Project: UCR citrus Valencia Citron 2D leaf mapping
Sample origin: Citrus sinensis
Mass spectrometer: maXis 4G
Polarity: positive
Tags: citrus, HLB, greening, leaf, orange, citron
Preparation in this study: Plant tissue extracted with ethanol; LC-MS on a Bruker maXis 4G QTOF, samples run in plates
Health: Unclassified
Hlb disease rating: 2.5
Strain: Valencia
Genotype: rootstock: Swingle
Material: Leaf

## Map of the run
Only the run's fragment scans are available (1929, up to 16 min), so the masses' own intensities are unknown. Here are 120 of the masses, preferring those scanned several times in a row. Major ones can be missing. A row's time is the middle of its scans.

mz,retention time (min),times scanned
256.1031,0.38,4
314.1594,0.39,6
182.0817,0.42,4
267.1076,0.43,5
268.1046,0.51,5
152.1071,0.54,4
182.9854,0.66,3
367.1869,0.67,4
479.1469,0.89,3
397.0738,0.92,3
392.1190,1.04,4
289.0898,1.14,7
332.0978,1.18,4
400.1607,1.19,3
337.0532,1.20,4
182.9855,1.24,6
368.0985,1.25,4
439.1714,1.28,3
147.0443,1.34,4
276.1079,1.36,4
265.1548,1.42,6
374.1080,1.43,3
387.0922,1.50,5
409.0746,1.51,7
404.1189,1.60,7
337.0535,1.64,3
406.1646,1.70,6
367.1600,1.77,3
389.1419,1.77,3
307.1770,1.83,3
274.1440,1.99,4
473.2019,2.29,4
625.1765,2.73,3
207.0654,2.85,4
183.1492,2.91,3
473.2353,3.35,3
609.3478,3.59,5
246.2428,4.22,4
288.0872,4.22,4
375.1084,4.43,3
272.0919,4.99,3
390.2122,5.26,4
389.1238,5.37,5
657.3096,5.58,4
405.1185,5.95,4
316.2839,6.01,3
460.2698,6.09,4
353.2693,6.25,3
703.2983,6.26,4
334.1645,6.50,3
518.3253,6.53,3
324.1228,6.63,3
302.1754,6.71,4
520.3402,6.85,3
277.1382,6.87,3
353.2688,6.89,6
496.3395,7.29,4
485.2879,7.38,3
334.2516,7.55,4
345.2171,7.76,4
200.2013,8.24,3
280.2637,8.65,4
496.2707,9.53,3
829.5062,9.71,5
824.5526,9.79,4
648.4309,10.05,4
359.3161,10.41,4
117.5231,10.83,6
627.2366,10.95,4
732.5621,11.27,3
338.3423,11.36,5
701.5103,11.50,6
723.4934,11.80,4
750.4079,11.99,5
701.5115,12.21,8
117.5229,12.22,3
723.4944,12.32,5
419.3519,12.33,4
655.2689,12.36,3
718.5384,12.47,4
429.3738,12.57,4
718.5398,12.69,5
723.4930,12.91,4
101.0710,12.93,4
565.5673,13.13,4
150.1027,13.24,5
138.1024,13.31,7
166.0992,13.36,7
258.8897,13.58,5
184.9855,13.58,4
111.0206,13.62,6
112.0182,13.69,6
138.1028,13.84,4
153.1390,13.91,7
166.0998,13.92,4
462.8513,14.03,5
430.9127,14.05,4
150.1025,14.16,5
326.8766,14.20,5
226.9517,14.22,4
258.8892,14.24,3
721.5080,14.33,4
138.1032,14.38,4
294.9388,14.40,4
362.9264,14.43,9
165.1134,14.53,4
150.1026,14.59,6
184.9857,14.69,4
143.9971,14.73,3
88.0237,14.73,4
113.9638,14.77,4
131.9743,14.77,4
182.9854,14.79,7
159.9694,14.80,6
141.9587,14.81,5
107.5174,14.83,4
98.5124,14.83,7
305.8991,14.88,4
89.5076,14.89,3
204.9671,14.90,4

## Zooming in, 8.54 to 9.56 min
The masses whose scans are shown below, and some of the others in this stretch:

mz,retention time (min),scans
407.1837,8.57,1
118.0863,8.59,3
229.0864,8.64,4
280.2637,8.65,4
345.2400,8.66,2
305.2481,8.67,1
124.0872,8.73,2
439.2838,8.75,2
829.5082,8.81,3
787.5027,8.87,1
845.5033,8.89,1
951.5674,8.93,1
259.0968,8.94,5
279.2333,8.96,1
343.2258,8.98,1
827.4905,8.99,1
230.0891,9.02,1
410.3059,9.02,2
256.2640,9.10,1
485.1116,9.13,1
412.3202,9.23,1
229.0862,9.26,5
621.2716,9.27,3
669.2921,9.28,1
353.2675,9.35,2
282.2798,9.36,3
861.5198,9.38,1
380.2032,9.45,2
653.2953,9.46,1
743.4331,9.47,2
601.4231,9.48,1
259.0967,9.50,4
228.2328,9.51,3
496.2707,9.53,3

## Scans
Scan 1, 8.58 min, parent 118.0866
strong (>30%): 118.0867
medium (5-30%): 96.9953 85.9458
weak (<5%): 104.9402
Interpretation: Ion formula probably C5H12NO2+.

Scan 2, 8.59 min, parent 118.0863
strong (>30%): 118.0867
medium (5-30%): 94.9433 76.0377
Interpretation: Ion formula C5H12NO2+; adduct and structure open. A better scan would help confirm this.

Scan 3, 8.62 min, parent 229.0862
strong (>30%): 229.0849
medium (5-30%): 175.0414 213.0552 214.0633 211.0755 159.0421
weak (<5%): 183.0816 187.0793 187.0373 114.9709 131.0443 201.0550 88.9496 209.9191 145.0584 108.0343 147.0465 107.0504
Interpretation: Ion formula C14H13O3+; adduct and structure open.

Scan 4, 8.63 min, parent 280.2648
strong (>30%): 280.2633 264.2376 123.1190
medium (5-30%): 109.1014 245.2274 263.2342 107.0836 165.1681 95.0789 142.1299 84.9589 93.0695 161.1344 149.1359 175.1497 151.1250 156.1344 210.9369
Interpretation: Ion formula probably C18H34NO+. Much of the strong signal is not assigned to this ion.

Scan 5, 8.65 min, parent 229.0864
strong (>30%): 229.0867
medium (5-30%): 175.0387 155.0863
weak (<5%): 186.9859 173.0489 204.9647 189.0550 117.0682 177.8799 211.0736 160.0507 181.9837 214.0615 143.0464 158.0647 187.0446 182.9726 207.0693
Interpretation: C14H13O3+; most likely C14H12O3 as [M+H]+. No structure assigned.

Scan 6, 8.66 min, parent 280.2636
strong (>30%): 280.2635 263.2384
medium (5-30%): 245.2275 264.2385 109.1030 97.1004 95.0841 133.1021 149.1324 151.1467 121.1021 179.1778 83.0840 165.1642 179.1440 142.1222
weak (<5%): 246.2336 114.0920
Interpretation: Ion formula C18H34NO+; adduct and structure open.
Peaks:
280.2635 precursor
263.2384 C18H31O+
245.2275 C18H29+
179.1440 C12H19O+
165.1642 C12H21+
149.1324 C11H17+
142.1222 C8H16NO+
133.1021 C10H13+
121.1021 C9H13+
114.0920 C6H12NO+
97.1004 C7H13+

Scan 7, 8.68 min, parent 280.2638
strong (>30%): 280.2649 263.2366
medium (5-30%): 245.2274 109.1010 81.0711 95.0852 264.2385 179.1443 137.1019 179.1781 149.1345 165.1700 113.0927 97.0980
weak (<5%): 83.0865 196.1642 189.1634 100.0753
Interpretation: Ion formula C18H34NO+; adduct and structure open.
Peaks:
280.2649 precursor
263.2366 C18H31O+
245.2274 C18H29+
179.1443 C12H19O+
109.1010 C8H13+
100.0753 C5H10NO+
95.0852 C7H11+
83.0865 C6H11+

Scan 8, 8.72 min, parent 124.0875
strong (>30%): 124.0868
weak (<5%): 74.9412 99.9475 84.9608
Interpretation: Ion formula probably C6H10N3+. A better scan would help confirm this.

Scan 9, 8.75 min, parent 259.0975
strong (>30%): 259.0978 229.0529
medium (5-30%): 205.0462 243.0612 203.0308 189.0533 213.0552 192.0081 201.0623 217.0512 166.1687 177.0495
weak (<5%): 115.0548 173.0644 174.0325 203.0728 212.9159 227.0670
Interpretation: Ion formula probably C15H15O4+.

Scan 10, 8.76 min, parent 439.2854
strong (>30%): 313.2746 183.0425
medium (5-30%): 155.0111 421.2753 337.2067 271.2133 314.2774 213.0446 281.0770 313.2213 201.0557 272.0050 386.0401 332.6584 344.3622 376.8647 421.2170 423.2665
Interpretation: Neutral losses: H2O to 421.2753.

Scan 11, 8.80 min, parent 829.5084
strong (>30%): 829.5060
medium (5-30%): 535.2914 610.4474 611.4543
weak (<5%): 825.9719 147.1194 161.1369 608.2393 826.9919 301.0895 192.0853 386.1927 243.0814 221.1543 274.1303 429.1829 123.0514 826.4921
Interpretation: Ion formula probably C45H74NaO12+.

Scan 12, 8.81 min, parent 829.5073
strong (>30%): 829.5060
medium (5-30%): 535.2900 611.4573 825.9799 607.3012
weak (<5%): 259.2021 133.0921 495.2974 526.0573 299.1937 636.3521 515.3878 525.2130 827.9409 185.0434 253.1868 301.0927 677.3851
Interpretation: Unknown.

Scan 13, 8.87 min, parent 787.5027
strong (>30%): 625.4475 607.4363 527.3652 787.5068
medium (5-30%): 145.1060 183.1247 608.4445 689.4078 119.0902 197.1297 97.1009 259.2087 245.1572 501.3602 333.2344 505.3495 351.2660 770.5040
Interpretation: Fragments with one fitting formula: 97.1009 C7H13+.

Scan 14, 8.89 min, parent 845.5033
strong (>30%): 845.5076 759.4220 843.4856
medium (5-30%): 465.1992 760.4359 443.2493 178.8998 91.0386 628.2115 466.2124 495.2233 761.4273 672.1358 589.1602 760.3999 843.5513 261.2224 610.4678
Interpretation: Fragments with one fitting formula: 91.0386 C3H7O3+.

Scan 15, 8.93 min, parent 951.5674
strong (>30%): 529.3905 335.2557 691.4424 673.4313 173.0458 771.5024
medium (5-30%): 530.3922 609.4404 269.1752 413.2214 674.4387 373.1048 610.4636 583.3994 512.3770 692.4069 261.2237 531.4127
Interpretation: A weak lead: LPA 20:1, C23H45O7P, [2M+Na]+. Another ion of the same compound would help confirm this.
Peaks:
583.3994 C29H60O9P+
529.3905 C28H60NaO3P2+
335.2557 C19H36NaO3+
269.1752 C15H25O4+

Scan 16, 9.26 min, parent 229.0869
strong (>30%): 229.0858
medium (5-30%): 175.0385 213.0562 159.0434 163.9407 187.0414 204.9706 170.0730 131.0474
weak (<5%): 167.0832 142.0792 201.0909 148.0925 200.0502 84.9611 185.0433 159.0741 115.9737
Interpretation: Ion formula C14H13O3+; adduct and structure open. A better scan would help confirm this.

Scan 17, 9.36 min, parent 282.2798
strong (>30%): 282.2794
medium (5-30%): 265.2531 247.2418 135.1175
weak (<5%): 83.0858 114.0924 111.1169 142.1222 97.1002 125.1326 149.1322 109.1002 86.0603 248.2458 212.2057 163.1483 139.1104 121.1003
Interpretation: A weak lead: FA 18:1 amide, C18H35NO, [M+H]+.
Peaks:
282.2794 precursor
265.2531 C18H33O+
247.2418 C18H31+
149.1322 C11H17+
142.1222 C8H16NO+
135.1175 C10H15+
125.1326 C9H17+
114.0924 C6H12NO+
111.1169 C8H15+
86.0603 C4H8NO+
83.0858 C6H11+

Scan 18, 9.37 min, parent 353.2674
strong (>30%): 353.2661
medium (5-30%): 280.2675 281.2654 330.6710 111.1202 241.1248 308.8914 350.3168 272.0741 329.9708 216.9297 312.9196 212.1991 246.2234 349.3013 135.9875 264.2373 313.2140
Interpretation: Ion formula C19H38NaO4+; adduct and structure open. Another ion of the same compound would help confirm this.

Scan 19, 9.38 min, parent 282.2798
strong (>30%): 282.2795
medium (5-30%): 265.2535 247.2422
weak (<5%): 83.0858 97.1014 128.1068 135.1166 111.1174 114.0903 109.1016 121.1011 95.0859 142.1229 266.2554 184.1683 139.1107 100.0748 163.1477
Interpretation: C18H36NO+; most likely C18H35NO as [M+H]+. No structure assigned. Class: Fatty Acyls.
Peaks:
282.2795 precursor
265.2535 C18H33O+
247.2422 C18H31+
142.1229 C8H16NO+
135.1166 C10H15+
128.1068 C7H14NO+
121.1011 C9H13+
111.1174 C8H15+
109.1016 C8H13+
97.1014 C7H13+
95.0859 C7H11+
83.0858 C6H11+

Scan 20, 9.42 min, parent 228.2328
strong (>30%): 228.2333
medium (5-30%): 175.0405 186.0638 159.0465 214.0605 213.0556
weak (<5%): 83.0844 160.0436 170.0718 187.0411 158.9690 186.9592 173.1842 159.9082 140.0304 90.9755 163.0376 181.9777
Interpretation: Ion formula probably C14H30NO+. A better scan would help confirm this.

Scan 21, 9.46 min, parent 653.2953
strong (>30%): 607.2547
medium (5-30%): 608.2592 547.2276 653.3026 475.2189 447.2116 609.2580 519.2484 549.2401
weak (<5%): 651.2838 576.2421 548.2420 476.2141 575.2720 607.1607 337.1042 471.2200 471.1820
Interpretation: C37H41N4O7+; most likely C37H40N4O7 as [M+H]+. No structure assigned. Class: Tetrapyrroles and derivatives.
Peaks:
653.3026 precursor
607.2547 C35H35N4O6+
549.2401 C34H33N2O5+
519.2484 C30H35N2O6+
476.2141 C34H26N3+

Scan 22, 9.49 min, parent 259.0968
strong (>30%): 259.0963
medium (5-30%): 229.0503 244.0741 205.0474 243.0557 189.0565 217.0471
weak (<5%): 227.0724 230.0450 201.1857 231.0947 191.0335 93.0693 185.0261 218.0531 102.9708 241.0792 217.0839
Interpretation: Ion formula C15H15O4+; adduct and structure open.

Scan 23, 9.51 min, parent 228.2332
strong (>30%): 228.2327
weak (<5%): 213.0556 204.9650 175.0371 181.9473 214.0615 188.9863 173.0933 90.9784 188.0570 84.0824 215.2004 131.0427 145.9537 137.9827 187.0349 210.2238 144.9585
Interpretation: Ion formula probably C14H30NO+. A better scan would help confirm this.

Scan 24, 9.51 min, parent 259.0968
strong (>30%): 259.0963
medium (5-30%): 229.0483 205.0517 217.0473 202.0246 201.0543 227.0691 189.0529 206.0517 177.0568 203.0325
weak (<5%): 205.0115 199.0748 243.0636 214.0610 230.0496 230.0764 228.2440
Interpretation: Ion formula C15H15O4+; adduct and structure open. A better scan would help confirm this.

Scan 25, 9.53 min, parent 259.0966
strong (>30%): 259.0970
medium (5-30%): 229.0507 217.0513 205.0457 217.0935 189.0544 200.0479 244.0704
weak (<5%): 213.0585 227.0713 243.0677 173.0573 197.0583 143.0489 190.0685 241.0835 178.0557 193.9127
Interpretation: C15H15O4+; most likely C15H14O4 as [M+H]+. No structure assigned.

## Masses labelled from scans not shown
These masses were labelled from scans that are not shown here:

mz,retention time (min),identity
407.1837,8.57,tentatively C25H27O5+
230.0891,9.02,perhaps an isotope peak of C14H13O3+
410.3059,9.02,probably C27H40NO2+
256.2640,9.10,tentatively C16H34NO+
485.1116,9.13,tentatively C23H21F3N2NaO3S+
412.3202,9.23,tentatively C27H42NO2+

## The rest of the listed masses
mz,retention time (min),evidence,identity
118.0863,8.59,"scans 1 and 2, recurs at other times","tentatively C5H12NO2+ (perhaps background, or a peak's tail)"
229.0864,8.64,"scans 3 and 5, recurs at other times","probably C14H12O3 [M+H]+ (perhaps background, or a peak's tail)"
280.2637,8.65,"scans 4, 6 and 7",tentatively C18H34NO+ (the spectrum may be mixed)
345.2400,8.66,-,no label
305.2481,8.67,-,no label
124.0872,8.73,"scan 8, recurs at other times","tentatively C6H10N3+ (perhaps background, or a peak's tail)"
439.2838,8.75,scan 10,no label
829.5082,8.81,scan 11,tentatively C45H74NaO12+
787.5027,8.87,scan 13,no label
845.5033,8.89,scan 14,no label
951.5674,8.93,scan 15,"tentatively LPA 20:1, C23H45O7P [2M+Na]+"
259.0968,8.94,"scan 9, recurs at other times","tentatively C15H15O4+ (perhaps background, or a peak's tail)"
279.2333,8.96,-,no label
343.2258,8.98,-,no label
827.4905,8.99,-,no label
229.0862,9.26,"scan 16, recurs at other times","probably C14H13O3+ (perhaps background, or a peak's tail)"
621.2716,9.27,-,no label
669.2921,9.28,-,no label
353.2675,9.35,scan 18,probably C19H38NaO4+
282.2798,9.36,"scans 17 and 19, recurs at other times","tentatively FA 18:1 amide, C18H35NO [M+H]+, usually a lab contaminant (perhaps background, or a peak's tail)"
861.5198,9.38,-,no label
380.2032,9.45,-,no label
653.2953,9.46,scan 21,probably C37H40N4O7 [M+H]+
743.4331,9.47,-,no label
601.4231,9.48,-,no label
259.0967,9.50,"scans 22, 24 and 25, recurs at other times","probably C15H14O4 [M+H]+ (perhaps background, or a peak's tail)"
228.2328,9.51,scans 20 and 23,tentatively C14H30NO+
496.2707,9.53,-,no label